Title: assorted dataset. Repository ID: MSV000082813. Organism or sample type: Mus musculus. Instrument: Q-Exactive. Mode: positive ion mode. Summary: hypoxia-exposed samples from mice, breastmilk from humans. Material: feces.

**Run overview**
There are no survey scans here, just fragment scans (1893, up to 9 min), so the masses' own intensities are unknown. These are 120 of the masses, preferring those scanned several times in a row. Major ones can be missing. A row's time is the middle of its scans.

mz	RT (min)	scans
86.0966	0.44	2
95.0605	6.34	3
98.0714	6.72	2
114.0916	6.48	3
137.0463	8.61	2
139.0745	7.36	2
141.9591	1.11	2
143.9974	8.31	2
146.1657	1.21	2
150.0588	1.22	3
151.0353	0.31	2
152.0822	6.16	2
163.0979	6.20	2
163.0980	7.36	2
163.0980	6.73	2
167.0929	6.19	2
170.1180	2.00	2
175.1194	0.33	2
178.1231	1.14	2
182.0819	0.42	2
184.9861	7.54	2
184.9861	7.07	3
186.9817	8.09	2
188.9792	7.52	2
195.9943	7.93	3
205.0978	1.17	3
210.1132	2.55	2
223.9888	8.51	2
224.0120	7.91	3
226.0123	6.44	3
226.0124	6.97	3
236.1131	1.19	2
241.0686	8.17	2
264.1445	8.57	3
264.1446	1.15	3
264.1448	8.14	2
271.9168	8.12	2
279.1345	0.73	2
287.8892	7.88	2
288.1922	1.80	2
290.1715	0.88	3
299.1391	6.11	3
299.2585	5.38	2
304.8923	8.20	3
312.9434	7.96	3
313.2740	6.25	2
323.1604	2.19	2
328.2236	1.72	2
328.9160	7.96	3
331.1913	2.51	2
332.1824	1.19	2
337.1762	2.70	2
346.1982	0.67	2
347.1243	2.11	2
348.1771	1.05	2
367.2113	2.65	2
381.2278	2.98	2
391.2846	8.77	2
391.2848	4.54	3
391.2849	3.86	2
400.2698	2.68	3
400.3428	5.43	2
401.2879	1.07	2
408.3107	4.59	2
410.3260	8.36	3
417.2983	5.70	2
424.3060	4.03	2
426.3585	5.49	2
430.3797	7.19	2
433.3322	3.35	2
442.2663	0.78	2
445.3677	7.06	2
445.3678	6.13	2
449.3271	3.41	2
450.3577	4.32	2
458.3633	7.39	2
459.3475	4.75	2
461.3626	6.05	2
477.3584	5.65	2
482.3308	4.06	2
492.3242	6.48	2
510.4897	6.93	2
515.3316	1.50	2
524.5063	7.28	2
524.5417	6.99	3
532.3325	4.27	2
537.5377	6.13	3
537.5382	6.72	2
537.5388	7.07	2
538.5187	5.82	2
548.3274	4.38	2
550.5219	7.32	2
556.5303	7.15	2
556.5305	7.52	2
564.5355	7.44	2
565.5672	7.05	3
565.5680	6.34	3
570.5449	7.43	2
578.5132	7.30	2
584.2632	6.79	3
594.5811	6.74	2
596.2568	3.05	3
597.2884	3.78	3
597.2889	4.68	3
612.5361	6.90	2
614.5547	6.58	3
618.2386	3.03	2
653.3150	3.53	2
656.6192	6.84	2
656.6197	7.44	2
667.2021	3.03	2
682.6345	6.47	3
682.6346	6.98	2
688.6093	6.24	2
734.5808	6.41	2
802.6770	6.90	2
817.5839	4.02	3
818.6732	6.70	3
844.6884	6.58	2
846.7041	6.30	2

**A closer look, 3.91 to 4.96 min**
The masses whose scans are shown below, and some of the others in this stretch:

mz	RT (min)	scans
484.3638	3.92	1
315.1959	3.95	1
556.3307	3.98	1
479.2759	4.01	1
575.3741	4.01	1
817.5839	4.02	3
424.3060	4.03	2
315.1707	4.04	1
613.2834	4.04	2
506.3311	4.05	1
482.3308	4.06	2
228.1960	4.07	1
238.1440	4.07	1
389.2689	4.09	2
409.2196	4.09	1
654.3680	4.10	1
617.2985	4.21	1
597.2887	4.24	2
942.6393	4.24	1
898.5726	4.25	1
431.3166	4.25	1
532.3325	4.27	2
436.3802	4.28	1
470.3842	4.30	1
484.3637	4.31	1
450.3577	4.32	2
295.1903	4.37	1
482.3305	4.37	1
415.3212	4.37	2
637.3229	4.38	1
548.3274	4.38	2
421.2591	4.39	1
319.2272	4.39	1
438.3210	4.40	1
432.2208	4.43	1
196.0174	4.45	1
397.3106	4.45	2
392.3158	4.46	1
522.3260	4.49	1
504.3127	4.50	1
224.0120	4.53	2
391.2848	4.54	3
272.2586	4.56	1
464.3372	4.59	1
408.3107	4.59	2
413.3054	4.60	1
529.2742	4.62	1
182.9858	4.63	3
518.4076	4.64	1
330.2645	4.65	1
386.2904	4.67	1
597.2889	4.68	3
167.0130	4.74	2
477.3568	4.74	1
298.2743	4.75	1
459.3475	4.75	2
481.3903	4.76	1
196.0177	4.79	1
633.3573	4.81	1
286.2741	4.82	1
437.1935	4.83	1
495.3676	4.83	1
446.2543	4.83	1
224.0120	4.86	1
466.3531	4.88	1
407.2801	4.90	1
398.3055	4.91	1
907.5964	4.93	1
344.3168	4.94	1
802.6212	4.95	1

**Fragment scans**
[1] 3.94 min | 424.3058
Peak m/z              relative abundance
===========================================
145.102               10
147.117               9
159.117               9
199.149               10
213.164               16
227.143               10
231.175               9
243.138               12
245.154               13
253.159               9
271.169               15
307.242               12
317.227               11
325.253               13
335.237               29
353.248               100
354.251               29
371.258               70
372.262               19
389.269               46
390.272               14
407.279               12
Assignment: [M+NH4]+ of C24H38O5; probably 3-alpha-7-beta-12-keto, CC(CCC(=O)O)C1CCC2C3C(O)CC4CC(O)CCC4(C)C3CC(=O)C12C or a near isomer. Estimated probability 0.84. Likely class: Steroids and steroid derivatives.
Possible structures for C24H38O5 [M+NH4]+ (probability):
- 3-alpha-7-beta-12-keto, CC(CCC(=O)O)C1CCC2C3C(O)CC4CC(O)CCC4(C)C3CC(=O)C12C (46%)
- CC(CCC(=O)O)C1CCC2C3C(=O)C(O)C4CC(O)CCC4(C)C3CCC12C (5%)
- 3alpha,12beta-Dihydroxy-11-oxo-5beta-cholan-24-oic Acid, CC(CCC(=O)O)C1CCC2C3CCC4CC(O)CCC4(C)C3C(=O)C(O)C12C (4%)
- CC(CCC(=O)O)C1CCC2C3OC(=O)CC4CC(O)CCC4(C)C3CCC12C (3%)
- CC(CCC(=O)O)C1CC(=O)C2C3CCC4CC(O)CCC4(C)C3CC(O)C12C (3%)
- not listed (39%)
Annotated peaks:
- 407.279: C24H39O5+ loss of NH3
- 389.269: C24H37O4+ loss of H2O + NH3
- 371.258: C24H35O3+ loss of 2 H2O + NH3
- 353.248: C24H33O2+
- 335.237: C24H31O+
- 325.253: C23H33O+
- 307.242: C23H31+
- 231.175: C16H23O+ loss of C8H19NO4
- 227.143: C16H19O+
- 213.164: C16H21+
- 199.149: C15H19+
- 159.117: C12H15+
- 147.117: C11H15+
- 145.102: C11H13+

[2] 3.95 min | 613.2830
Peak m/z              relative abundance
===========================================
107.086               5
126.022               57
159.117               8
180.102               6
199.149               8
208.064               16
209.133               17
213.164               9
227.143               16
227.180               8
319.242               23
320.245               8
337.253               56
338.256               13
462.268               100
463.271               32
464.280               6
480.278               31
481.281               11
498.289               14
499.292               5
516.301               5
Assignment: Tentatively 3-Sulfocholyltaurine, CC(CCC(=O)NCCS(=O)(=O)O)C1CCC2C3C(O)CC4CC(OS(=O)(=O)O)CCC4(C)C3CC(O)C12C or a related isomer (C26H45NO10S2, [M+NH4]+). Estimated probability 0.52. Likely class: Steroids and steroid derivatives.
Possible structures for C26H45NO10S2 [M+NH4]+ (probability):
- 3-Sulfocholyltaurine, CC(CCC(=O)NCCS(=O)(=O)O)C1CCC2C3C(O)CC4CC(OS(=O)(=O)O)CCC4(C)C3CC(O)C12C (28%)
- CC(CCC(=O)NCCS(=O)(=O)O)C1CCC2C3C(OS(=O)(=O)O)CC4CC(O)CCC4(C)C3CC(O)C12C (14%)
- CC(CCC(=O)NCCS(=O)(=O)O)C1CCC2C3C(O)CC4CC(O)CCC4(C)C3CC(OS(=O)(=O)O)C12C (in silico) (3%)
- not listed (55%)
Annotated peaks:
- 516.301: C26H46NO7S+ loss of H3NO3S
- 227.180: C17H23+
- 227.143: C16H19O+
- 213.164: C16H21+
- 208.064: C7H14NO4S+
- 199.149: C15H19+
- 180.102: C10H14NO2+
- 159.117: C12H15+
- 126.022: C2H8NO3S+
- 107.086: C8H11+

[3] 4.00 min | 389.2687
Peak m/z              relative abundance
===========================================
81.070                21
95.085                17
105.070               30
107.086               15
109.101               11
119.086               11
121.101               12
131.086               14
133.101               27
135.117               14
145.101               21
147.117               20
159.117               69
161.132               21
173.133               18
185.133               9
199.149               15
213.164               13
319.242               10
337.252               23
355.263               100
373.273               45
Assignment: Appears at about the same time as scan 1, and together they fit one molecule, C24H38O5, as [M+NH4]+ there and [M+H-H2O]+ here. So this ion is probably C24H37O4+.
Annotated peaks:
- 213.164: C16H21+ loss of C8H16O4
- 199.149: C15H19+ loss of C9H18O4
- 185.133: C14H17+
- 173.133: C13H17+
- 161.132: C12H17+
- 159.117: C12H15+
- 147.117: C11H15+
- 145.101: C11H13+
- 135.117: C10H15+
- 133.101: C10H13+
- 131.086: C10H11+
- 121.101: C9H13+
- 119.086: C9H11+
- 109.101: C8H13+
- 107.086: C8H11+
- 105.070: C8H9+
- 95.085: C7H11+
- 81.070: C6H9+

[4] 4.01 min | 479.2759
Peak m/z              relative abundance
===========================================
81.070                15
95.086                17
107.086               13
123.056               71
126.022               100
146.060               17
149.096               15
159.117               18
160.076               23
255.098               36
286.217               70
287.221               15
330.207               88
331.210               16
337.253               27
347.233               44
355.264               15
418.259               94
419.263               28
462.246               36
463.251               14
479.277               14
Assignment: Tentative composition C25H39N2O7+. Estimated probability 0.74.
Annotated peaks:
- 479.277: C25H39N2O7+ precursor
- 418.259: C24H36NO5+ loss of CH3NO2
- 355.264: C24H35O2+ loss of CH4N2O5
- 347.233: C20H31N2O3+ loss of C5H8O4
- 337.253: C24H33O+ loss of CH6N2O6
- 330.207: C20H28NO3+ loss of C5H11NO4
- 286.217: C19H28NO+ loss of C6H11NO6
- 255.098: C11H15N2O5+
- 160.076: C10H10NO+
- 159.117: C12H15+
- 149.096: C10H13O+
- 146.060: C9H8NO+
- 123.056: C6H7N2O+
- 107.086: C8H11+
- 95.086: C7H11+
- 81.070: C6H9+

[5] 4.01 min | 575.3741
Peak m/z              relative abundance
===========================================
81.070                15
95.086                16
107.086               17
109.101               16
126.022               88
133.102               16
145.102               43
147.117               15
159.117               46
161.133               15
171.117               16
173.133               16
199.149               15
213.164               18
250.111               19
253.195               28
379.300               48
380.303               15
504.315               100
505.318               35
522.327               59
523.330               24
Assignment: Tentatively CC(CCCC(C)C1CCC2C3C(O)CC4CC(O)CCC4(C)C3CC(O)C12C)C(=O)NCCS(=O)(=O)O or a related isomer (C29H51NO7S, [M+NH4]+). Estimated probability 0.52. Likely class: Steroids and steroid derivatives.
Possible structures for C29H51NO7S [M+NH4]+ (probability):
- CC(CCCC(C)C1CCC2C3C(O)CC4CC(O)CCC4(C)C3CC(O)C12C)C(=O)NCCS(=O)(=O)O (27%)
- CC(CCCC(C)C1CCC2C3C(O)CC4CC(O)CC(O)C4(C)C3CCC12C)C(=O)NCCS(=O)(=O)O (3%)
- not listed (70%)
Annotated peaks:
- 522.327: C29H48NO5S+ loss of 2 H2O + NH3
- 504.315: C29H46NO4S+
- 253.195: C19H25+
- 250.111: C10H20NO4S+
- 213.164: C16H21+
- 199.149: C15H19+
- 173.133: C13H17+
- 171.117: C13H15+
- 161.133: C12H17+
- 159.117: C12H15+
- 147.117: C11H15+
- 145.102: C11H13+
- 133.102: C10H13+
- 126.022: C2H8NO3S+
- 109.101: C8H13+
- 107.086: C8H11+
- 95.086: C7H11+
- 81.070: C6H9+

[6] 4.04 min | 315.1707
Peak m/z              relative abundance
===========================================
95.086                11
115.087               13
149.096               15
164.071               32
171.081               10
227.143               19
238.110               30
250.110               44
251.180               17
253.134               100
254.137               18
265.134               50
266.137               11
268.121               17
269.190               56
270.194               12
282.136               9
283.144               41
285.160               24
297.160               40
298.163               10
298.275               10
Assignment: Ion C18H23N2O3+, likely [M+H]+ of C18H22N2O3; structure open. Estimated probability 0.75.
Annotated peaks:
- 297.160: C18H21N2O2+ loss of H2O
- 285.160: C17H21N2O2+ loss of CH2O
- 283.144: C17H19N2O2+ loss of CH4O
- 268.121: C16H16N2O2+•
- 265.134: C17H17N2O+
- 253.134: C16H17N2O+ loss of C2H6O2
- 250.110: C16H14N2O+•
- 238.110: C15H14N2O+•
- 227.143: C16H19O+ loss of C2H4N2O2
- 171.081: C12H11O+ loss of C6H12N2O2
- 164.071: C9H10NO2+ loss of C9H13NO
- 149.096: C10H13O+ loss of C8H10N2O2
- 115.087: C5H11N2O+
- 95.086: C7H11+

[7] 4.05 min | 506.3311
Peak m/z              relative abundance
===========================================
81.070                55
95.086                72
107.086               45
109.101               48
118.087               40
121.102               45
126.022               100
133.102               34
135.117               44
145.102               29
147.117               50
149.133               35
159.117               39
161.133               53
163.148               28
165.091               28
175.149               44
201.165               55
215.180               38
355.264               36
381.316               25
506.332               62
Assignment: Tentatively 3alpha,7alpha-dihydroxy-5beta-cholestan-26-oyl taurine, CC(CCCC(C)C1CCC2C3C(O)CC4CC(O)CCC4(C)C3CCC12C)C(=O)NCCS(=O)(=O)O or a related isomer (C29H51NO6S, [M+H-2H2O]+). Estimated probability 0.51. Likely class: Steroids and steroid derivatives.
Possible structures for C29H51NO6S [M+H-2H2O]+ (probability):
- 3alpha,7alpha-dihydroxy-5beta-cholestan-26-oyl taurine, CC(CCCC(C)C1CCC2C3C(O)CC4CC(O)CCC4(C)C3CCC12C)C(=O)NCCS(=O)(=O)O (22%)
- not listed (78%)
Annotated peaks:
- 506.332: C29H48NO4S+ precursor
- 381.316: C27H41O+ loss of C2H7NO3S
- 355.264: C24H35O2+ loss of C5H13NO2S
- 215.180: C16H23+
- 201.165: C15H21+
- 175.149: C13H19+
- 165.091: C10H13O2+
- 163.148: C12H19+
- 161.133: C12H17+
- 159.117: C12H15+
- 149.133: C11H17+
- 147.117: C11H15+
- 145.102: C11H13+
- 135.117: C10H15+
- 133.102: C10H13+
- 126.022: C2H8NO3S+
- 121.102: C9H13+
- 118.087: C5H12NO2+
- 109.101: C8H13+
- 107.086: C8H11+
- 95.086: C7H11+
- 81.070: C6H9+

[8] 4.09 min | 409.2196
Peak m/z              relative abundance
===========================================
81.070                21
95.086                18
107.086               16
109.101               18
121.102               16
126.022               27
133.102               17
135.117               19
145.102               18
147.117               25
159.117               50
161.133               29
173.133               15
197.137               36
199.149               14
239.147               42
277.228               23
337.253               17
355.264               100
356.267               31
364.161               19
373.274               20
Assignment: Mass differences fit C2H7N to 364.161. By mass alone: 173.133 C13H17+, 161.133 C12H17+, 159.117 C12H15+, 147.117 C11H15+, 145.102 C11H13+, 135.117 C10H15+, 133.102 C10H13+, 121.102 C9H13+, 109.101 C8H13+, 107.086 C8H11+, 95.086 C7H11+, 81.070 C6H9+. No confident formula. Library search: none.

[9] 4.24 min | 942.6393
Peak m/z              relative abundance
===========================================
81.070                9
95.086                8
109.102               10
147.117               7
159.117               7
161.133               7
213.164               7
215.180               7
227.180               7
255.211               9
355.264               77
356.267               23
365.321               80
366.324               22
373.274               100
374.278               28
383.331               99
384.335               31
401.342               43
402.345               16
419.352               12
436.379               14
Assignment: By mass alone: 161.133 C12H17+, 159.117 C12H15+, 147.117 C11H15+, 109.102 C8H13+, 95.086 C7H11+, 81.070 C6H9+. No confident formula. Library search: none.

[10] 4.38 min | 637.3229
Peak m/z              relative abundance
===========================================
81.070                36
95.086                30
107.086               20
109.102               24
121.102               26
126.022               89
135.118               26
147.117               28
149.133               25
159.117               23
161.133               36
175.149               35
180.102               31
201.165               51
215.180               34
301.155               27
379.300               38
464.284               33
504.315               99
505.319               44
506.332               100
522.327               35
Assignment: By mass alone: 161.133 C12H17+, 159.117 C12H15+, 149.133 C11H17+, 147.117 C11H15+, 135.118 C10H15+, 121.102 C9H13+, 109.102 C8H13+, 107.086 C8H11+, 95.086 C7H11+, 81.070 C6H9+. No confident formula. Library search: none.

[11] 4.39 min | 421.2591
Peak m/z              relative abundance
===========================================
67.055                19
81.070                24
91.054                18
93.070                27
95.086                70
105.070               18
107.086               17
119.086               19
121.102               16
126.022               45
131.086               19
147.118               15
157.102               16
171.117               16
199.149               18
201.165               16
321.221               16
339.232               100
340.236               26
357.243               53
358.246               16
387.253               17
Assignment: Ion formula C24H37O6+; adduct and structure open. Estimated probability 1.00. Likely class: Steroids and steroid derivatives.
Annotated peaks:
- 357.243: C23H33O3+ loss of CH2O2 + H2O
- 339.232: C23H31O2+
- 321.221: C23H29O+
- 201.165: C15H21+
- 199.149: C15H19+
- 171.117: C13H15+
- 157.102: C12H13+
- 147.118: C11H15+
- 131.086: C10H11+
- 121.102: C9H13+
- 119.086: C9H11+
- 107.086: C8H11+
- 105.070: C8H9+
- 95.086: C7H11+
- 93.070: C7H9+
- 91.054: C7H7+
- 81.070: C6H9+
- 67.055: C5H7+

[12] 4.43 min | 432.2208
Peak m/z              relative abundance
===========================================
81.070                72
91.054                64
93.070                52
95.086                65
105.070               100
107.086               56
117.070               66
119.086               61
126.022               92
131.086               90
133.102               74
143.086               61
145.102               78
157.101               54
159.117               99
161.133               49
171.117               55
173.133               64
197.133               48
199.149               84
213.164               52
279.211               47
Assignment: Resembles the [M+H]+ spectrum of FA 22:6 amide of taurine (m/z 436.2516); the precursor differs by -H4. That gives C24H33NO4S ([M+H]+). Suggests four fewer hydrogens (two more double bonds or rings). Treat the relationship as a lead only.
Annotated peaks:
- 213.164: C16H21+
- 199.149: C15H19+
- 197.133: C15H17+
- 173.133: C13H17+
- 171.117: C13H15+
- 161.133: C12H17+
- 159.117: C12H15+
- 157.101: C12H13+
- 145.102: C11H13+
- 143.086: C11H11+
- 133.102: C10H13+
- 131.086: C10H11+
- 126.022: C2H8NO3S+
- 119.086: C9H11+
- 117.070: C9H9+
- 107.086: C8H11+
- 105.070: C8H9+
- 95.086: C7H11+
- 93.070: C7H9+
- 91.054: C7H7+

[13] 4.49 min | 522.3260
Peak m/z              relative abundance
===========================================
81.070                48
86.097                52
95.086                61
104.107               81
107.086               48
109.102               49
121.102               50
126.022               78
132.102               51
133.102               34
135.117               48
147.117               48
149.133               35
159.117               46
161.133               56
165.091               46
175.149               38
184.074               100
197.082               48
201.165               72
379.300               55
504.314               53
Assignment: The ion is best explained as C29H48NO5S+.
Annotated peaks:
- 504.314: C29H46NO4S+ loss of H2O
- 379.300: C27H39O+
- 201.165: C15H21+
- 197.082: C10H13O4+
- 175.149: C13H19+
- 165.091: C10H13O2+
- 161.133: C12H17+
- 159.117: C12H15+
- 149.133: C11H17+
- 147.117: C11H15+
- 135.117: C10H15+
- 133.102: C10H13+
- 132.102: C6H14NO2+
- 126.022: C2H8NO3S+
- 121.102: C9H13+
- 109.102: C8H13+
- 107.086: C8H11+
- 104.107: C5H14NO+
- 95.086: C7H11+
- 86.097: C5H12N+
- 81.070: C6H9+

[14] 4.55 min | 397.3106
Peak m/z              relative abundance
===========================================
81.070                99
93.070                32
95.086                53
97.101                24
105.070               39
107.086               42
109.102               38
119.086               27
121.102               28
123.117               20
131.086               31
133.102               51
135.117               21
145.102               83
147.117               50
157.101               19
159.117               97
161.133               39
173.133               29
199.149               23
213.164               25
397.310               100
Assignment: Ion formula C27H41O2+; adduct and structure open. Estimated probability 1.00. Likely class: Steroids and steroid derivatives.
Possible structures (probability):
- 3beta,7alpha-Dihydroxy-5-cholestenoate, CC(CCCC(C)C1CCC2C3C(O)C=C4CC(O)CCC4(C)C3CCC12C)C(=O)O as [M+H-2H2O]+ (22%)
- CC(CCCC(C)C1CCC2C3C=CC4=CC(O)CCC4(C)C3CCC12C)C(=O)O as [M+H-H2O]+ (4%)
- 3beta,4beta-dihydroxycholest-5-en-26-oate, CC(CCCC(C)C1CCC2C3CC=C4C(O)C(O)CCC4(C)C3CCC12C)C(=O)O as [M+H-2H2O]+ (4%)
- not listed (70%)
Annotated peaks:
- 397.310: C27H41O2+ precursor
- 213.164: C16H21+ loss of C11H20O2
- 199.149: C15H19+ loss of C12H22O2
- 173.133: C13H17+
- 161.133: C12H17+
- 159.117: C12H15+
- 157.101: C12H13+
- 147.117: C11H15+
- 145.102: C11H13+
- 135.117: C10H15+
- 133.102: C10H13+
- 131.086: C10H11+
- 123.117: C9H15+
- 121.102: C9H13+
- 119.086: C9H11+
- 109.102: C8H13+
- 107.086: C8H11+
- 105.070: C8H9+
- 97.101: C7H13+
- 95.086: C7H11+
- 93.070: C7H9+
- 81.070: C6H9+

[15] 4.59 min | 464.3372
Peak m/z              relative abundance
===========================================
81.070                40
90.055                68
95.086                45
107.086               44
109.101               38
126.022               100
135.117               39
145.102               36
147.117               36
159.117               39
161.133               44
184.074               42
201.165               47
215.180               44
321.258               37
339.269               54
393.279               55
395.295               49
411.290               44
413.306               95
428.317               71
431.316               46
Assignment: Mass differences fit 2 H2O to 428.317. By mass alone: 161.133 C12H17+, 159.117 C12H15+, 147.117 C11H15+, 145.102 C11H13+, 135.117 C10H15+, 109.101 C8H13+, 107.086 C8H11+, 95.086 C7H11+, 90.055 C3H8NO2+, 81.070 C6H9+. No confident formula. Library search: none.

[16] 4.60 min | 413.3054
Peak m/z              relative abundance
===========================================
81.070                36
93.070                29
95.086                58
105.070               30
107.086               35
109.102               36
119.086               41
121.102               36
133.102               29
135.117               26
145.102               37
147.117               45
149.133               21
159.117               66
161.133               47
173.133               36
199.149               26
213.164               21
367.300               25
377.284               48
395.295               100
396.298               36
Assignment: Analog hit: Asiatic Acid | CC1CCC2(C(=O)O)CCC3(C)C(=CCC4C5(C)CC(O)C(O)C(C)(CO)C5CCC43C)C2C1C | [M+H-H2O]+ | delta -58.0419 | -C3H6O. Ion formula C27H41O3+. The formula is firmer than the structure.
Annotated peaks:
- 395.295: C27H39O2+ loss of H2O
- 377.284: C27H37O+ loss of 2 H2O
- 367.300: C26H39O+ loss of CH2O2
- 213.164: C16H21+
- 199.149: C15H19+
- 173.133: C13H17+
- 161.133: C12H17+
- 159.117: C12H15+
- 149.133: C11H17+
- 147.117: C11H15+
- 145.102: C11H13+
- 135.117: C10H15+
- 133.102: C10H13+
- 121.102: C9H13+
- 119.086: C9H11+
- 109.102: C8H13+
- 107.086: C8H11+
- 105.070: C8H9+
- 95.086: C7H11+
- 93.070: C7H9+
- 81.070: C6H9+

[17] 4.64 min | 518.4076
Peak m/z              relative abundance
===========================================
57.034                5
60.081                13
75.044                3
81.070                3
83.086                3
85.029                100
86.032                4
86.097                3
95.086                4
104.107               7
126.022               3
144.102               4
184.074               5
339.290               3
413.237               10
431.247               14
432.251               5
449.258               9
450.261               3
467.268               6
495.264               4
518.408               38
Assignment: By mass alone: 104.107 C5H14NO+, 85.029 C4H5O2+, 60.081 C3H10N+. Tentative formulas, best first: C28H56NO7+ 0.10. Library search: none.

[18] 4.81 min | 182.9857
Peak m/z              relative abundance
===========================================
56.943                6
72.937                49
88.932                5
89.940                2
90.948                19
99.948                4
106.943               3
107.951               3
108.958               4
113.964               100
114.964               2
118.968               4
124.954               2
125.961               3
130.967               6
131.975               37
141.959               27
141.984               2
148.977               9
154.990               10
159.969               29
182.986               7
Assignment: Reads as inorganic or metal-containing ion. Estimated probability 0.80.

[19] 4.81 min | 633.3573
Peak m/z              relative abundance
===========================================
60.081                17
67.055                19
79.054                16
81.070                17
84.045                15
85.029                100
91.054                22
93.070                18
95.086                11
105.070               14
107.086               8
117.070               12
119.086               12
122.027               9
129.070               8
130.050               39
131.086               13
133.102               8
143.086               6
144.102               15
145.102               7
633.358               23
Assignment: By mass alone: 145.102 C11H13+, 144.102 C7H14NO2+, 143.086 C11H11+, 133.102 C10H13+, 131.086 C10H11+, 130.050 C5H8NO3+, 129.070 C10H9+, 119.086 C9H11+, 117.070 C9H9+, 107.086 C8H11+, 105.070 C8H9+, 95.086 C7H11+, 93.070 C7H9+, 91.054 C7H7+, 85.029 C4H5O2+, 84.045 C4H6NO+, 81.070 C6H9+, 79.054 C6H7+, 67.055 C5H7+, 60.081 C3H10N+. Tentative formulas, best first: C34H53N2O7S+ 0.33. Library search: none.

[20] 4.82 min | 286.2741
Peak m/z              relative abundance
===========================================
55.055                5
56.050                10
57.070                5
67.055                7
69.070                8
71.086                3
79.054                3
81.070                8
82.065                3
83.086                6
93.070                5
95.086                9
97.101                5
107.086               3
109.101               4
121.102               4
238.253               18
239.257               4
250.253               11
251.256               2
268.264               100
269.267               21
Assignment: Ion C17H36NO2+, likely [M+H]+ of C17H35NO2; structure open. Estimated probability 0.96. Likely class: Organooxygen compounds.
Annotated peaks:
- 268.264: C17H34NO+ loss of H2O
- 250.253: C17H32N+ loss of 2 H2O
- 238.253: C16H32N+ loss of CH4O2
- 121.102: C9H13+
- 109.101: C8H13+
- 97.101: C7H13+ loss of C10H23NO2
- 95.086: C7H11+
- 93.070: C7H9+
- 83.086: C6H11+
- 81.070: C6H9+
- 69.070: C5H9+
- 67.055: C5H7+
- 57.070: C4H9+
- 56.050: C3H6N+
- 55.055: C4H7+

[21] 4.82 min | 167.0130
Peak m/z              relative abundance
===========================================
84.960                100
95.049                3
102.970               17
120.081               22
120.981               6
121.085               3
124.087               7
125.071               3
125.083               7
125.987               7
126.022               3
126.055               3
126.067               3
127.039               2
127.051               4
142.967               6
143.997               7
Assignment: Reads as calcium adduct ion (CaC5H7N2O2+). A better scan would help confirm this. Estimated probability 0.84.

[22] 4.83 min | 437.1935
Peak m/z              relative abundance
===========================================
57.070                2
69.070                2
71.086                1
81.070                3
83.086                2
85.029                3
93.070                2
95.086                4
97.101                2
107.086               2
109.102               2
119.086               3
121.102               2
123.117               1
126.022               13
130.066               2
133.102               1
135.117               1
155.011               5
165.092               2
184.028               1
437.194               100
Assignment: Tentative composition C24H30NaO6+. A better scan would help confirm this. Estimated probability 0.72.
Annotated peaks:
- 437.194: C24H30NaO6+ precursor
- 165.092: C10H13O2+
- 135.117: C10H15+
- 133.102: C10H13+
- 123.117: C9H15+
- 121.102: C9H13+
- 119.086: C9H11+
- 109.102: C8H13+
- 107.086: C8H11+
- 97.101: C7H13+
- 95.086: C7H11+
- 93.070: C7H9+
- 85.029: C4H5O2+
- 83.086: C6H11+
- 81.070: C6H9+
- 71.086: C5H11+
- 69.070: C5H9+
- 57.070: C4H9+

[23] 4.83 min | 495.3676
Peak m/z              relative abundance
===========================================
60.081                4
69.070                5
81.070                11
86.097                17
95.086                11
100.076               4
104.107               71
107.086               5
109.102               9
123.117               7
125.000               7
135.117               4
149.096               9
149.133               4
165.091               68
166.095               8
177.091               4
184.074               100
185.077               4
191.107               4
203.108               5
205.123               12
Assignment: By mass alone: 149.096 C10H13O+, 123.117 C9H15+, 109.102 C8H13+, 107.086 C8H11+, 104.107 C5H14NO+, 95.086 C7H11+, 86.097 C5H12N+, 81.070 C6H9+. No confident formula. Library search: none.

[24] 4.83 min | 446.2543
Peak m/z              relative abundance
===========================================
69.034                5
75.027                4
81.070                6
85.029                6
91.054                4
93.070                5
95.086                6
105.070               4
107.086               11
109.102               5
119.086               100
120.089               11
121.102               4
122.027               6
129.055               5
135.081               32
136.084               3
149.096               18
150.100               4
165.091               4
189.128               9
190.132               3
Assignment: Ion C25H36NO6+, likely [M+NH4]+ of C25H32O6; structure open. A better scan would help confirm this. Estimated probability 0.84.
Possible structures for C25H32O6 [M+NH4]+ (probability):
- Cc1ccc(C2OC(C(O)CO)C3OC(c4ccc(C)c(C)c4)OC(C)C3O2)cc1C (12%)
- Cc1ccc(C2OC3COC(c4ccc(C(C)C)cc4)OC3C(C(O)CO)O2)cc1C (8%)
- Cc1ccc(C2OCC3OC(c4ccc(C(C)C)cc4)OC(C(O)CO)C3O2)cc1C (5%)
- not listed (75%)
Annotated peaks:
- 189.128: C13H17O+
- 165.091: C10H13O2+
- 149.096: C10H13O+
- 135.081: C9H11O+
- 129.055: C6H9O3+
- 119.086: C9H11+
- 109.102: C8H13+
- 107.086: C8H11+
- 95.086: C7H11+
- 93.070: C7H9+
- 91.054: C7H7+
- 85.029: C4H5O2+
- 81.070: C6H9+
- 69.034: C4H5O+

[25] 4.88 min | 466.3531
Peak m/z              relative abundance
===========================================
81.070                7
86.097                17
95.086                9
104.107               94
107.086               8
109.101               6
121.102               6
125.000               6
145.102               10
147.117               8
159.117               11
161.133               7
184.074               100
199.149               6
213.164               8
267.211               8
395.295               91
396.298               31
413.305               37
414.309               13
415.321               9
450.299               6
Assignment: By mass alone: 161.133 C12H17+, 159.117 C12H15+, 147.117 C11H15+, 145.102 C11H13+, 121.102 C9H13+, 109.101 C8H13+, 107.086 C8H11+, 104.107 C5H14NO+, 95.086 C7H11+, 86.097 C5H12N+, 81.070 C6H9+. No confident formula. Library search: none.

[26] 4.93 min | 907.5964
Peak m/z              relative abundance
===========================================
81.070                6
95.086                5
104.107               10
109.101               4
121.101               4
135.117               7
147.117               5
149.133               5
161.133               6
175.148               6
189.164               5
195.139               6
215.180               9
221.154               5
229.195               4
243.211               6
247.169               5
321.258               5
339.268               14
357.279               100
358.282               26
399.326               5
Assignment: By mass alone: 161.133 C12H17+, 149.133 C11H17+, 147.117 C11H15+, 135.117 C10H15+, 104.107 C5H14NO+, 95.086 C7H11+, 81.070 C6H9+. No confident formula. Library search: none.

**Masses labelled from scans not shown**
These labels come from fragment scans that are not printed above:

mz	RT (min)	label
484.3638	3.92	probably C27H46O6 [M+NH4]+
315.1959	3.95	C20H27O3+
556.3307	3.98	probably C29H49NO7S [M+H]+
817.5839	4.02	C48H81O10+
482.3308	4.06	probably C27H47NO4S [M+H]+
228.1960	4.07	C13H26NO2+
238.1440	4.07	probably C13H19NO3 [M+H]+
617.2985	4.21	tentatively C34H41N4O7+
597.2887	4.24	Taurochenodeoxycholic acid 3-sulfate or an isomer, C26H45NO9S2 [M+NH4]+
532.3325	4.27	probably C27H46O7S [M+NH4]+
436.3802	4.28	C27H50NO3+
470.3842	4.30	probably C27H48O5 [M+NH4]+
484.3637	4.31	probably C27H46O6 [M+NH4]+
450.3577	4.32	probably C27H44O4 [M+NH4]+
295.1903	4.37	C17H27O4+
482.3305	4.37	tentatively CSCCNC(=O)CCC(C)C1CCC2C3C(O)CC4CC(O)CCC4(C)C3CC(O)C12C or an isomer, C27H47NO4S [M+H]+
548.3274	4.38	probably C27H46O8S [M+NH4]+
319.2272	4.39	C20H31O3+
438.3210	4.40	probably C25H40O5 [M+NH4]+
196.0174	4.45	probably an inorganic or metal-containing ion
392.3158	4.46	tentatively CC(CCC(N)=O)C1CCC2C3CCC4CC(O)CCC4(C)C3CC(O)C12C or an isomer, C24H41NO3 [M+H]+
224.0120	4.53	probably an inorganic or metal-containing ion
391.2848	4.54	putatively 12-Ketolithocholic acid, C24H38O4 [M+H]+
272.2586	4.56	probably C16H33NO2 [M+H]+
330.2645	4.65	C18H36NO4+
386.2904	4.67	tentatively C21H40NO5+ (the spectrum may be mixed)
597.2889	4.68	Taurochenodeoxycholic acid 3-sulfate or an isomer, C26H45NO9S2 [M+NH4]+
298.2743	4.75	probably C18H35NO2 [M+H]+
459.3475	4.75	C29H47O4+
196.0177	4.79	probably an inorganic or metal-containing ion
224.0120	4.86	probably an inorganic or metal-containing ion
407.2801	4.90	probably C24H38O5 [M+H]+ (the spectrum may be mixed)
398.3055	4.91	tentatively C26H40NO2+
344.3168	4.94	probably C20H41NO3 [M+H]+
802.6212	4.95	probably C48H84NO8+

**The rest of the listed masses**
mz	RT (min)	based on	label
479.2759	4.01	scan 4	tentatively C25H39N2O7+
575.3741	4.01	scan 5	tentatively CC(CCCC(C)C1CCC2C3C(O)CC4CC(O)CCC4(C)C3CC(O)C12C)C(=O)NCCS(=O)(=O)O or an isomer, C29H51NO7S [M+NH4]+
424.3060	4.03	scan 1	likely 3-alpha-7-beta-12-keto or an isomer, C24H38O5 [M+NH4]+
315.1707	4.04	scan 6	probably C18H22N2O3 [M+H]+
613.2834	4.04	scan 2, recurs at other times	tentatively 3-Sulfocholyltaurine or an isomer, C26H45NO10S2 [M+NH4]+ (perhaps background, or a peak's tail)
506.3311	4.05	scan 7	tentatively 3alpha,7alpha-dihydroxy-5beta-cholestan-26-oyl taurine or an isomer, C29H51NO6S [M+H-2H2O]+
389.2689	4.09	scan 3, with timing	probably [M+H-H2O]+ of the molecule that gives 424.3060 (likely 3-alpha-7-beta-12-keto or an isomer)
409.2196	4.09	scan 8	unassigned
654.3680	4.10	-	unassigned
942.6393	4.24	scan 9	unassigned
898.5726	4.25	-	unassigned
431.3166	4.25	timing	probably [M+H-2H2O]+ of the molecule that gives 484.3637 (C27H46O6)
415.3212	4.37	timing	probably [M+H-H2O]+ of the molecule that gives 450.3577 (C27H44O4)
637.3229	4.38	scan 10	unassigned
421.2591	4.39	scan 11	C24H37O6+
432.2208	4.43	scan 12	probably C24H33NO4S [M+H]+
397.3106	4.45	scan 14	C27H41O2+
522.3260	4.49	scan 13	C29H48NO5S+
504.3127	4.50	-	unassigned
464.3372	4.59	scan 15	unassigned
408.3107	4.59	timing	probably [M+NH4]+ of the molecule that gives 391.2848 (putatively 12-Ketolithocholic acid)
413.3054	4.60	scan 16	C27H41O3+
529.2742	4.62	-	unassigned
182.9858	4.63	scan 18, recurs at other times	probably an inorganic or metal-containing ion (perhaps background, or a peak's tail)
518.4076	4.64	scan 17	unassigned
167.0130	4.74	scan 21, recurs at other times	probably a calcium adduct ion (perhaps background, or a peak's tail)
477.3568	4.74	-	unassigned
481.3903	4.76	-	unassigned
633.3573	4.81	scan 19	unassigned
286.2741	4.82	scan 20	probably C17H35NO2 [M+H]+
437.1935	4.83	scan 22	tentatively C24H30NaO6+
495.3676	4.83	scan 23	unassigned
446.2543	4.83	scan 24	probably C25H32O6 [M+NH4]+
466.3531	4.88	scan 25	unassigned
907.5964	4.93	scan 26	unassigned

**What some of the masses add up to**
- At 4.03 min, 2 masses probably come from one molecule, likely 3-alpha-7-beta-12-keto or an isomer (C24H38O5): 424.3060 [M+NH4]+ and 389.2689 [M+H-H2O]+.
- At 4.31 min, 2 masses probably come from one molecule, C27H46O6: 484.3637 [M+NH4]+ and 431.3166 [M+H-2H2O]+.
- At 4.32 min, 2 masses probably come from one molecule, C27H44O4: 450.3577 [M+NH4]+ and 415.3212 [M+H-H2O]+.
- At 4.54 min, 2 masses probably come from one molecule, putatively 12-Ketolithocholic acid (C24H38O4): 391.2848 [M+H]+ and 408.3107 [M+NH4]+.